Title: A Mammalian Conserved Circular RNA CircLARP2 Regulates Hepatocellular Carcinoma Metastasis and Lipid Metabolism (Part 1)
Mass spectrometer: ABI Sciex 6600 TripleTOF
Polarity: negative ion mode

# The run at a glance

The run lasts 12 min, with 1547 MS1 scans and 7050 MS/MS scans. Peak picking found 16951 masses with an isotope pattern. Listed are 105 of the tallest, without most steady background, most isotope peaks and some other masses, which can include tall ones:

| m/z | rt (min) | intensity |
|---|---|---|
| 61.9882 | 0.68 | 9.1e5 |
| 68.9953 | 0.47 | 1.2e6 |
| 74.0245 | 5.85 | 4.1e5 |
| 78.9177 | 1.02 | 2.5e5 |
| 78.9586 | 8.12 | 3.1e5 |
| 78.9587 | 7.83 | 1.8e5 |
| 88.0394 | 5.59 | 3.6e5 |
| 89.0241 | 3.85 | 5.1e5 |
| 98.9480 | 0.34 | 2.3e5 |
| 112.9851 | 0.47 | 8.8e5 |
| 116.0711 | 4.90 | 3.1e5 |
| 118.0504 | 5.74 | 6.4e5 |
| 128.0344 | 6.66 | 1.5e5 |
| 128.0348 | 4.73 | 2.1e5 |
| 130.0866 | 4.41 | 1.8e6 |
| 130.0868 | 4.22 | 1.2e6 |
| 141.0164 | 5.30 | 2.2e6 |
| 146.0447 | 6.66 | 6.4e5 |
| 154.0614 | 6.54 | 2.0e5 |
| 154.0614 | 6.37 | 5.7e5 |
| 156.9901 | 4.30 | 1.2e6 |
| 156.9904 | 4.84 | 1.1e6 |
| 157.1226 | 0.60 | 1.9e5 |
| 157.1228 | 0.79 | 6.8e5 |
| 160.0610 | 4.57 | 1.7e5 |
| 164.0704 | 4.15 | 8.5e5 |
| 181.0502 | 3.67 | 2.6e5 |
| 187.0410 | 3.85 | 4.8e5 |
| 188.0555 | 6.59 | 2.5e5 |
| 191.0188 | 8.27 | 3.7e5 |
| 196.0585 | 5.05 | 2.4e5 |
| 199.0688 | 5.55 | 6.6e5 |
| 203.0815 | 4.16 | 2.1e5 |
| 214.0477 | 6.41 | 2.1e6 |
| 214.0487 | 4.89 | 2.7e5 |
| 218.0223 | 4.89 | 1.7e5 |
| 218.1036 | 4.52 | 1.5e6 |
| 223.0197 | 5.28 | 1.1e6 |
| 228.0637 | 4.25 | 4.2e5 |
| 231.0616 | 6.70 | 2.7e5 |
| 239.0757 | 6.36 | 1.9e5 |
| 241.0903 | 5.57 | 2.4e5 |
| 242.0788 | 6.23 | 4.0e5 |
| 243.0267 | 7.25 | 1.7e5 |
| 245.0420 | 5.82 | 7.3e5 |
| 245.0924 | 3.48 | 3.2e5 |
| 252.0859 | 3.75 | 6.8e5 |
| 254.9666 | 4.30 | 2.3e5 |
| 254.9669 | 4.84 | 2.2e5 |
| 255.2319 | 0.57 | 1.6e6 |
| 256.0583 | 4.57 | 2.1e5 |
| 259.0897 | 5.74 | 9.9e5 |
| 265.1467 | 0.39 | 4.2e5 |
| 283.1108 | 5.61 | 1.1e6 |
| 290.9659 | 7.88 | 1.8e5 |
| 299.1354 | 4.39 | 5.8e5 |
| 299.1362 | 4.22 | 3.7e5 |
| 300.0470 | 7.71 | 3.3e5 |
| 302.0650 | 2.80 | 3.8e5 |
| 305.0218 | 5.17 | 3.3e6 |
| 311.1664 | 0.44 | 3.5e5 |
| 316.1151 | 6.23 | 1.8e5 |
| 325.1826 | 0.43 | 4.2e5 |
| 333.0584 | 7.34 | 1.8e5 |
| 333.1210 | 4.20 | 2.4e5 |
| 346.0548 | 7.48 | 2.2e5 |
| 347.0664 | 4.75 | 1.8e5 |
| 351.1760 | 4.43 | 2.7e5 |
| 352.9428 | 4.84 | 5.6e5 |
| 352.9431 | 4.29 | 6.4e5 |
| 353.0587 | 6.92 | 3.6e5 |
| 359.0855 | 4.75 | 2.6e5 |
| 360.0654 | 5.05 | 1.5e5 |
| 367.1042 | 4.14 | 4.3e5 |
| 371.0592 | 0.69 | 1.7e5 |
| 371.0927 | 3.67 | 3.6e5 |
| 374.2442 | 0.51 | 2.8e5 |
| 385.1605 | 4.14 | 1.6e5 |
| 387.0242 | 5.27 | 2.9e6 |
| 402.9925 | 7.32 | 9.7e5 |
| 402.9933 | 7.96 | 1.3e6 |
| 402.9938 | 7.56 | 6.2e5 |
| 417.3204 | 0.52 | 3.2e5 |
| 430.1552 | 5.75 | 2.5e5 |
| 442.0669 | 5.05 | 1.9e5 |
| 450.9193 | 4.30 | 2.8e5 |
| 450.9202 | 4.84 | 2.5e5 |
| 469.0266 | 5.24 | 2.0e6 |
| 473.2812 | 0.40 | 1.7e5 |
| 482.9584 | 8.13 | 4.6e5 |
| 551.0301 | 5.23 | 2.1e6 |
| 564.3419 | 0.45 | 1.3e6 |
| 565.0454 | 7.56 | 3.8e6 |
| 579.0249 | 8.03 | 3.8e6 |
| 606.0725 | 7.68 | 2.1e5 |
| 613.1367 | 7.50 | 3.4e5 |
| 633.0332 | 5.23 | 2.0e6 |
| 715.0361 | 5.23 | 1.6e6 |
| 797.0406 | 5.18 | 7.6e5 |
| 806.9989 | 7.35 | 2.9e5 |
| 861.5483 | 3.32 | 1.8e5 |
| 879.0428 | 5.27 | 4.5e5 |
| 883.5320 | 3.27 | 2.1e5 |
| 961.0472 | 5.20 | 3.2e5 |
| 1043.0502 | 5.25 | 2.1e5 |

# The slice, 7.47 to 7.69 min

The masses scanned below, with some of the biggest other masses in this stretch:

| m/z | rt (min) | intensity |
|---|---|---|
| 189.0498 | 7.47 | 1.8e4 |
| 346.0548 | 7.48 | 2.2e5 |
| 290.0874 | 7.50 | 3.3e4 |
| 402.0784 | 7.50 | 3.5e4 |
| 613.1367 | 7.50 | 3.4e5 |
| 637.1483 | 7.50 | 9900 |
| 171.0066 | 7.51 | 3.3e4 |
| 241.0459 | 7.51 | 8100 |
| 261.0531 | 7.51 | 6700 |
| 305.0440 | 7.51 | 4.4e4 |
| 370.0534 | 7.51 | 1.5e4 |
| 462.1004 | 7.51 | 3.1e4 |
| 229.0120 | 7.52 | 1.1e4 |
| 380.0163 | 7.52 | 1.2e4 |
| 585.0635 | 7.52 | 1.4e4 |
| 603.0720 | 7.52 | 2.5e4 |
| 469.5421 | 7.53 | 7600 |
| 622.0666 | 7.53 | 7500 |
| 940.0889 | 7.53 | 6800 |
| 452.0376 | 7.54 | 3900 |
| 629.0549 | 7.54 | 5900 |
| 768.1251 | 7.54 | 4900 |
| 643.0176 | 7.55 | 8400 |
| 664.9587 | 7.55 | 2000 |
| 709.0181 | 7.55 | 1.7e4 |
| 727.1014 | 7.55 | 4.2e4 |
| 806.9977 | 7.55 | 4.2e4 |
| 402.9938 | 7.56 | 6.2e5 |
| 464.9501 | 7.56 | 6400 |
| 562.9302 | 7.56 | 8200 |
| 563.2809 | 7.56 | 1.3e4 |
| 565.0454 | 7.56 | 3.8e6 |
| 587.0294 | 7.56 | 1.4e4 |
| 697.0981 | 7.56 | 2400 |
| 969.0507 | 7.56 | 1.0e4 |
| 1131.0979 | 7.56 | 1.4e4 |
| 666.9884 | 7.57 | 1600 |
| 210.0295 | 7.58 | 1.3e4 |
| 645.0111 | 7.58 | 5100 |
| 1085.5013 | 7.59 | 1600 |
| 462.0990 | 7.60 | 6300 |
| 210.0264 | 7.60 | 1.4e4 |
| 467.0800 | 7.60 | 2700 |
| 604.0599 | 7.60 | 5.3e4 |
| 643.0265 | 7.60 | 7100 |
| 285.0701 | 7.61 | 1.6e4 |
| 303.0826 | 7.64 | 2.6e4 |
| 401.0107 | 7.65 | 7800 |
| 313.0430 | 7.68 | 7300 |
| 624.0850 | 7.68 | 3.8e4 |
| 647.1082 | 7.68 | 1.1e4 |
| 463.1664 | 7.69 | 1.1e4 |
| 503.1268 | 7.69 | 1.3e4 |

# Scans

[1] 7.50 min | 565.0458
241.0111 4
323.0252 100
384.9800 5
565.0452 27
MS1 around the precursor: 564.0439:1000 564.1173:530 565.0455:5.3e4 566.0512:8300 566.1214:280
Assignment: [M-H]- of Uridine diphosphate glucose (C15H24N2O17P2); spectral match. O=c1ccn(C2OC(COP(=O)(O)OP(=O)(O)OC3OC(CO)C(O)C(O)C3O)C(O)C2O)c(=O)[nH]1 Regioisomers cannot be ruled out by MS2. Compound class: Nucleosides, nucleotides, and analogues > Pyrimidine nucleotides.

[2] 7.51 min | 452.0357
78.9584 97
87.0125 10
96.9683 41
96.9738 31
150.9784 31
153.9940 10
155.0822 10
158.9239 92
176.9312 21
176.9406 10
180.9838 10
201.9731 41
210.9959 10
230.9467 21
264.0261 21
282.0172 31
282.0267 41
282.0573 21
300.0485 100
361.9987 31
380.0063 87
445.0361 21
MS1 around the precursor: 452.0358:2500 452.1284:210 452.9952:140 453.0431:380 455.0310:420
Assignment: Likely inorganic or metal-containing ion. This scan alone may not settle the call.

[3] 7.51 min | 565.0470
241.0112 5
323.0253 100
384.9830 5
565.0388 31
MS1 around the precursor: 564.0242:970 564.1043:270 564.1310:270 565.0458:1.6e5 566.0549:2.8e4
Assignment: [M-H]- of Uridine diphosphate glucose (C15H24N2O17P2); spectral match. C(OP(=O)(O)OP(=O)(O)OC1OC(CO)C(O)C(O)C1O)C1OC(n2ccc(=O)[nH]c2=O)C(O)C1O Isomers are not excluded. Compound class: Nucleosides, nucleotides, and analogues > Pyrimidine nucleotides.
Peaks:
- 384.9830 C9H11N2O11P2-

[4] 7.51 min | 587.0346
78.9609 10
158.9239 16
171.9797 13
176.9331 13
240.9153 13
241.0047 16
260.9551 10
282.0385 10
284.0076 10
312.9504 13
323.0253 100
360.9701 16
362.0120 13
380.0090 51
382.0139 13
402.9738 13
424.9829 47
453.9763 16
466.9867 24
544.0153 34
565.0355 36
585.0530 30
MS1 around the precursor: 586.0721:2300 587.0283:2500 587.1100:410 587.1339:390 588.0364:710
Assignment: Elutes with scan 1, and together they fit one molecule, C15H24N2O17P2, as [M-H]- there and [M+Na-2H]- here. That would make the ion C15H22N2NaO17P2-.

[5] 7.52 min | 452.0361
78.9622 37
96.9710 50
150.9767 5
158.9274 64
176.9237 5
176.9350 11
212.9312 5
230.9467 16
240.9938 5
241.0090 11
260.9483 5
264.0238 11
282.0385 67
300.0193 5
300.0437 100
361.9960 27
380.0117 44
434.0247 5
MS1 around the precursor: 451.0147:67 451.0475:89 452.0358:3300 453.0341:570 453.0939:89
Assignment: Likely inorganic or metal-containing ion. This scan alone may not settle the call.

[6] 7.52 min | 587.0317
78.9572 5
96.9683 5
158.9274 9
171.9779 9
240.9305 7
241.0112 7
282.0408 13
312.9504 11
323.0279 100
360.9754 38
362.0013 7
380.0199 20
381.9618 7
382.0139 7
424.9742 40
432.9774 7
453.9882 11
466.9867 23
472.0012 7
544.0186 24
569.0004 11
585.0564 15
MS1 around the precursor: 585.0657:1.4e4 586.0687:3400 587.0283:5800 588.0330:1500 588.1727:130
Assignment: Appears at about the same time as scan 1, and together they fit one molecule, C15H24N2O17P2, as [M-H]- there and [M+Na-2H]- here. So this ion is probably C15H22N2NaO17P2-.

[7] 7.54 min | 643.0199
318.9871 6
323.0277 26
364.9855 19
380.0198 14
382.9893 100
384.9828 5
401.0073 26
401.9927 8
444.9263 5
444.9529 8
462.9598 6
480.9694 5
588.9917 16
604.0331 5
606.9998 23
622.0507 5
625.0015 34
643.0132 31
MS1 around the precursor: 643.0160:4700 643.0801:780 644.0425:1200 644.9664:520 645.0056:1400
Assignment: Best ion formula, uncertain: C17H22N2NaO19P2-. This ion alone may not settle the call.

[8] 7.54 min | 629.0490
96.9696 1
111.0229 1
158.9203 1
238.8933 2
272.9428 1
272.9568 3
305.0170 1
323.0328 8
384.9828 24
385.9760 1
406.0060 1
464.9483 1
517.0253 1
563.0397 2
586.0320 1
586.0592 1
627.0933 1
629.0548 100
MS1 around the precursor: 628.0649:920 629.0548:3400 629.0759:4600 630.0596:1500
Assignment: Best ion formula, uncertain: C18H23N4O17P2-. The spectrum may be mixed.
Peaks:
- 96.9696 H2O4P-
- 563.0397 C14H21N4O16P2- (C4H2O lost)
- 629.0548 C18H23N4O17P2- precursor

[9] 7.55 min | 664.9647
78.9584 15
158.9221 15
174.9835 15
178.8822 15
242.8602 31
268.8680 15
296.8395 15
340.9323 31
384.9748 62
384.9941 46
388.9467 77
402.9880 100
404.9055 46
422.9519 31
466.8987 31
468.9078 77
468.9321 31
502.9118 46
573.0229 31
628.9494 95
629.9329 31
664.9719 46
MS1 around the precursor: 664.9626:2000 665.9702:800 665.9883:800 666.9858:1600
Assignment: Likely inorganic or metal-containing ion.

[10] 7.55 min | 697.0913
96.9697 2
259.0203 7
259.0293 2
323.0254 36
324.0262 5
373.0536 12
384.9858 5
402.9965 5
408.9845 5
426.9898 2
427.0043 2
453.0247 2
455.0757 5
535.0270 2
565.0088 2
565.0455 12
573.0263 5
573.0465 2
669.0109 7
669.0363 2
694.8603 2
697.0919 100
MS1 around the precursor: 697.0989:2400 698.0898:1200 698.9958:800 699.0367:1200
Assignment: C20H31N2O21P2-; most likely C20H32N2O21P2 as [M-H]-. No structure assigned. Likely class: Pyrimidine nucleotides.
Peaks:
- 96.9697 H2O4P-
- 697.0919 C20H31N2O21P2- precursor

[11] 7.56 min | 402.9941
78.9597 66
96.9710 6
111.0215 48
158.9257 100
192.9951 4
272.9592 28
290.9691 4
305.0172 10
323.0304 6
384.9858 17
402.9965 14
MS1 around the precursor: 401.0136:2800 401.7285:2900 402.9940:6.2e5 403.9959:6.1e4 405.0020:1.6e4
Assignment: Putatively Uridine 5'-diphosphate (C9H14N2O12P2, [M-H]-): O=c1ccn(C2OC(COP(=O)(O)OP(=O)(O)O)C(O)C2O)c(=O)[nH]1. Class: Nucleosides, nucleotides, and analogues / Pyrimidine nucleotides.
Peaks:
- 78.9597 O3P- metaphosphate
- 111.0215 C2H8O3P-
- 192.9951 C4H7N2O3P2-
- 290.9691 C5H9O10P2-
- 305.0172 C9H10N2O8P- (H3PO4 lost)
- 323.0304 C9H12N2O9P- (HPO3 lost)
- 384.9858 C9H11N2O11P2- (H2O lost)
- 402.9965 C9H13N2O12P2- precursor

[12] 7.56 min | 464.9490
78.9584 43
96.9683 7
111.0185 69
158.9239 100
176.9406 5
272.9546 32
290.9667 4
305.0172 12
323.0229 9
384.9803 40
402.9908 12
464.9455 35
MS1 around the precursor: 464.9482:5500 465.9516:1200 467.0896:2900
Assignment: Likely inorganic or metal-containing ion.

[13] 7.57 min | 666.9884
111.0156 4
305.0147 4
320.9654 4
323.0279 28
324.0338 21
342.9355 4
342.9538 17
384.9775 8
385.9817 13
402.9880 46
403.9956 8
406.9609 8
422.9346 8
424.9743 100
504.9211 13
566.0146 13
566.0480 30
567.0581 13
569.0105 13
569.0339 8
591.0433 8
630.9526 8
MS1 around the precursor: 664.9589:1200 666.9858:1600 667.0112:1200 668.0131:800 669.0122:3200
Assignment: Best ion formula, uncertain: C15H23N2NaO20P3-. This ion alone may not settle the call.

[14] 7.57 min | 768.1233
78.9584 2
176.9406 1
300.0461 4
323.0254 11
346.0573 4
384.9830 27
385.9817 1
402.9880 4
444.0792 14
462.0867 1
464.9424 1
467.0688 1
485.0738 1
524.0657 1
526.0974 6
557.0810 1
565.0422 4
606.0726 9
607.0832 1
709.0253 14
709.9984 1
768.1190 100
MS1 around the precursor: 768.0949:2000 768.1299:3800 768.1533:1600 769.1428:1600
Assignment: C23H36N3O22P2-; most likely C23H37N3O22P2 as [M-H]-. No structure assigned.
Structure candidates for C23H37N3O22P2 [M-H]-, most likely first:
- CC(=O)NC1C(OP(=O)(O)OP(=O)(O)OCC2OC(n3ccc(=O)[nH]c3=O)C(O)C2O)OC(CO)C(OC2OC(CO)C(O)C(O)C2O)C1O, p=12%
- CC(=O)NC1C(OP(=O)(O)OP(=O)(O)OCC2OC(n3ccc(=O)[nH]c3=O)C(O)C2O)OC(CO)C(O)C1OC1OC(CO)C(O)C(O)C1O, p=7%
- other, p=81%
Peaks:
- 78.9584 O3P-
- 606.0726 C17H26N3O17P2-
- 768.1190 C23H36N3O22P2- precursor

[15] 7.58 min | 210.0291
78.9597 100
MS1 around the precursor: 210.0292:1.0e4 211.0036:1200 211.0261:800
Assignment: [M-H]- of C4H10N3O5P, probably Phosphocreatine, CN(CC(=O)O)C(=N)NP(=O)(O)O.
Structure candidates for C4H10N3O5P [M-H]-, most likely first:
- Phosphocreatine, CN(CC(=O)O)C(=N)NP(=O)(O)O, p=79%
- CC(NC(=N)NP(=O)(O)O)C(=O)O (in silico), p=3%
- other, p=18%
Peaks:
- 78.9597 O3P- metaphosphate

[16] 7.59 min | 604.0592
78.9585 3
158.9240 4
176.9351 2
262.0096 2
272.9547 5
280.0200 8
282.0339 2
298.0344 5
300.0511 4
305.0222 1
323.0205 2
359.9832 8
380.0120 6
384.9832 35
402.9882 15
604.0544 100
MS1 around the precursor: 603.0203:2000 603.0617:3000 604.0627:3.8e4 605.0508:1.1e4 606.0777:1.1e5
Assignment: The ion is C17H24N3O17P2-.
Peaks:
- 78.9585 O3P-
- 604.0544 C17H24N3O17P2- precursor

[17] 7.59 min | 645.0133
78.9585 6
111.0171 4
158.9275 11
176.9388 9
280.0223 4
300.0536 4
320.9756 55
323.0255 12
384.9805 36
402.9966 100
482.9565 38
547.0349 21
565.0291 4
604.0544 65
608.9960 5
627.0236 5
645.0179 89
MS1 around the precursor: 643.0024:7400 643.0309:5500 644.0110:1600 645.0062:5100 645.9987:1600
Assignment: C15H24N2O20P3-; most likely C15H25N2O20P3 as [M-H]-. No structure assigned. This scan alone may not settle the call.
Structure candidates for C15H25N2O20P3 [M-H]-, most likely first:
- O=c1ccn(C2OC(COP(=O)(O)OP(=O)(O)OP(=O)(O)OC3OC(CO)C(O)C(O)C3O)C(O)C2O)c(=O)[nH]1, p=25%
- O=c1ccn(C2OC(CO)C(OC3OC(CO)C(OP(=O)(O)O)C(OP(=O)(O)O)C3O)C2OP(=O)(O)O)c(=O)[nH]1, p=17%
- other, p=58%
Peaks:
- 78.9585 O3P-
- 280.0223 C8H11NO8P-
- 547.0349 C15H21N2O16P2- (H3PO4 lost)
- 608.9960 C15H20N2O18P3- (2 H2O lost)
- 645.0179 C15H24N2O20P3- precursor

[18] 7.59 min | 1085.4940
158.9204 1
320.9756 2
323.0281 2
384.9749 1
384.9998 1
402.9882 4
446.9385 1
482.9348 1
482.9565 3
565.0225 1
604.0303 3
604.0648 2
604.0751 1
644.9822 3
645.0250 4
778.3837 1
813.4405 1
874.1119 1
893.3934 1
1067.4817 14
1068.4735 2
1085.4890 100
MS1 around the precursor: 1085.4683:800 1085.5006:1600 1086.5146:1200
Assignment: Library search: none. Formula: undetermined. Losses from the precursor: NH3 to 1068.4735, H2O to 1067.4817.

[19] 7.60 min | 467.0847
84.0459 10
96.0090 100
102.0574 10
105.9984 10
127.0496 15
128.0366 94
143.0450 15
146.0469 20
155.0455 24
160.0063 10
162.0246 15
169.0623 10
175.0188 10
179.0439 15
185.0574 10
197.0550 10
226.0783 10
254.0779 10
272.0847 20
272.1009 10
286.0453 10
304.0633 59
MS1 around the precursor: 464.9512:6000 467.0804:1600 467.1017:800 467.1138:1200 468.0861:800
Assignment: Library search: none. Formula: undetermined. Fragments with one fitting formula: 143.0450 C5H7N2O3-, 102.0574 C4H8NO2-, 96.0090 C4H2NO2-, 84.0459 C4H6NO-. The spectrum may be mixed.

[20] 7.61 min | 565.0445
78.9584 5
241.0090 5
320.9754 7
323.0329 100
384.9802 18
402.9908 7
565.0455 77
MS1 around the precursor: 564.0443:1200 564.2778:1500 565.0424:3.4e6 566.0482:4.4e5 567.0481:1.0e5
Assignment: The ion is C15H23N2O17P2-. Likely class: Pyrimidine nucleotides.
Peaks:
- 78.9584 O3P-
- 565.0455 C15H23N2O17P2- precursor

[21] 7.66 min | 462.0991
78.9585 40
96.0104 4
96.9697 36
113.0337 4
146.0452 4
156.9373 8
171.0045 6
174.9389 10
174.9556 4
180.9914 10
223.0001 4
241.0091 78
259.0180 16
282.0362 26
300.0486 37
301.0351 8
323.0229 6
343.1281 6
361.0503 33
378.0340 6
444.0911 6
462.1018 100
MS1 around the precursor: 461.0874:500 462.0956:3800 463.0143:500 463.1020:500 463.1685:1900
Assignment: C14H25NO14P-; most likely C14H26NO14P as [M-H]-. No structure assigned. This scan alone may not settle the call.
Structure candidates for C14H26NO14P [M-H]-, most likely first:
- 6-(N-acetyl-glucosaminyl-1-phosphono)-mannose, CC(=O)NC1C(OP(=O)(O)OCC2OC(O)C(O)C(O)C2O)OC(CO)C(O)C1O, p=14%
- beta-Galp6P-(1->4)-GlcpNAc, CC(=O)NC1C(O)OC(CO)C(OC2OC(COP(=O)(O)O)C(O)C(O)C2O)C1O, p=5%
- CC(=O)NC1C(OC2C(O)C(O)C(O)C(OP(=O)(O)O)C2O)OC(CO)C(O)C1O, p=3%
- CC(=O)NC1C(O)OC(CO)C(OC2OC(CO)C(OP(=O)(O)O)C(O)C2O)C1O, p=3%
- other, p=75%
Peaks:
- 78.9585 O3P-
- 96.0104 C4H2NO2-
- 96.9697 H2O4P-
- 146.0452 C5H8NO4-
- 180.9914 C4H6O6P-
- 223.0001 C6H8O7P-
- 300.0486 C8H15NO9P-
- 444.0911 C14H23NO13P- (H2O lost)
- 462.1018 C14H25NO14P- precursor

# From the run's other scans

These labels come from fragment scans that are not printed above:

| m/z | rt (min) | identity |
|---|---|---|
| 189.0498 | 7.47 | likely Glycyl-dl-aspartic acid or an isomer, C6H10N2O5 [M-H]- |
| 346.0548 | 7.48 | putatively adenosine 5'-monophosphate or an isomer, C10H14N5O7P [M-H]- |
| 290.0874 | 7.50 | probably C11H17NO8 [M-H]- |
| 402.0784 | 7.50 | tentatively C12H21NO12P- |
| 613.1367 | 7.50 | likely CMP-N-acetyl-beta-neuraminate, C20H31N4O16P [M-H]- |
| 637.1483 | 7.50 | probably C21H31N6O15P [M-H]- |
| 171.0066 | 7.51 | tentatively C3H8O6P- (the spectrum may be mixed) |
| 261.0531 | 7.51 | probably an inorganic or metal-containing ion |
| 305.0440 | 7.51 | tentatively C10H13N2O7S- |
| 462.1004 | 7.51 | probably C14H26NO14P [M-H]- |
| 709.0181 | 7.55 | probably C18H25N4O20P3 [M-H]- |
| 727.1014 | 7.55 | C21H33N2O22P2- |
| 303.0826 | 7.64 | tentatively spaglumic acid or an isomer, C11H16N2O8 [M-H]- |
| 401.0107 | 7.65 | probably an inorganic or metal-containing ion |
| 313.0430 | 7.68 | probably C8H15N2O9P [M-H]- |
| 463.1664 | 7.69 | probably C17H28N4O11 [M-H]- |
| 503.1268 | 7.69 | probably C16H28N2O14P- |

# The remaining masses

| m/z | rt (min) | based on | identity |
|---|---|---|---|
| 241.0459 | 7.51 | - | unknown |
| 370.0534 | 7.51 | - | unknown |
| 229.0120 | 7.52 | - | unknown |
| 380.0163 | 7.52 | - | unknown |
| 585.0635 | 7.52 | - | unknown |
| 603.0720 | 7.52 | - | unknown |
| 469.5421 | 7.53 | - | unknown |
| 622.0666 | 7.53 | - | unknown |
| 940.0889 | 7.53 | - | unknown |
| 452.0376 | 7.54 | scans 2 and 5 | probably an inorganic or metal-containing ion |
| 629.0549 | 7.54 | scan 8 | tentatively C18H23N4O17P2- (the spectrum may be mixed) |
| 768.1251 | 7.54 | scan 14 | probably C23H37N3O22P2 [M-H]- |
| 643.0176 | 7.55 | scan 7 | tentatively C17H22N2NaO19P2- |
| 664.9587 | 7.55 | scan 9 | probably an inorganic or metal-containing ion |
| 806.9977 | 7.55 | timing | probably [2M-H]- of the molecule that gives 402.9938 (putatively Uridine 5'-diphosphate) |
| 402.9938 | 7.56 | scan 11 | putatively Uridine 5'-diphosphate, C9H14N2O12P2 [M-H]- |
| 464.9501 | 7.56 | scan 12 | probably an inorganic or metal-containing ion |
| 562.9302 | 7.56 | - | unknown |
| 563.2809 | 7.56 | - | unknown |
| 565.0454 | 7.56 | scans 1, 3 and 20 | putatively Uridine diphosphate glucose or an isomer, C15H24N2O17P2 [M-H]- |
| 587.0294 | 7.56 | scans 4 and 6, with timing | probably [M+Na-2H]- of the molecule that gives 565.0454 (putatively Uridine diphosphate glucose or an isomer) |
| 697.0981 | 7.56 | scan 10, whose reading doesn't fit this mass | unknown |
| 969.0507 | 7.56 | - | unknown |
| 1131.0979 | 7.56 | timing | probably [2M-H]- of the molecule that gives 565.0454 (putatively Uridine diphosphate glucose or an isomer) |
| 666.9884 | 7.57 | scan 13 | tentatively C15H23N2NaO20P3- |
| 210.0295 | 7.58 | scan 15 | likely Phosphocreatine, C4H10N3O5P [M-H]- |
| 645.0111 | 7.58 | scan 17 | probably C15H25N2O20P3 [M-H]- |
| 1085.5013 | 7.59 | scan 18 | unknown |
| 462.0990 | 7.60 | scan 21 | probably C14H26NO14P [M-H]- |
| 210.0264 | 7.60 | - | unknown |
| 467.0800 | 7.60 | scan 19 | unknown |
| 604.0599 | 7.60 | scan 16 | C17H24N3O17P2- |
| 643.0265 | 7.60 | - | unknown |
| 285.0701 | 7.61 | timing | probably [M-H-H2O]- of the molecule that gives 303.0826 (tentatively spaglumic acid or an isomer) |
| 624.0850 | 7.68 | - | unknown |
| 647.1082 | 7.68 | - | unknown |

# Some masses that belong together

- At 7.56 min, 3 masses probably come from one molecule, putatively Uridine diphosphate glucose or an isomer (C15H24N2O17P2): 565.0454 [M-H]-, 587.0294 [M+Na-2H]- and 1131.0979 [2M-H]-.
- At 7.56 min, 2 masses probably come from one molecule, putatively Uridine 5'-diphosphate (C9H14N2O12P2): 402.9938 [M-H]- and 806.9977 [2M-H]-.
- At 7.64 min, 2 masses probably come from one molecule, tentatively spaglumic acid or an isomer (C11H16N2O8): 303.0826 [M-H]- and 285.0701 [M-H-H2O]-.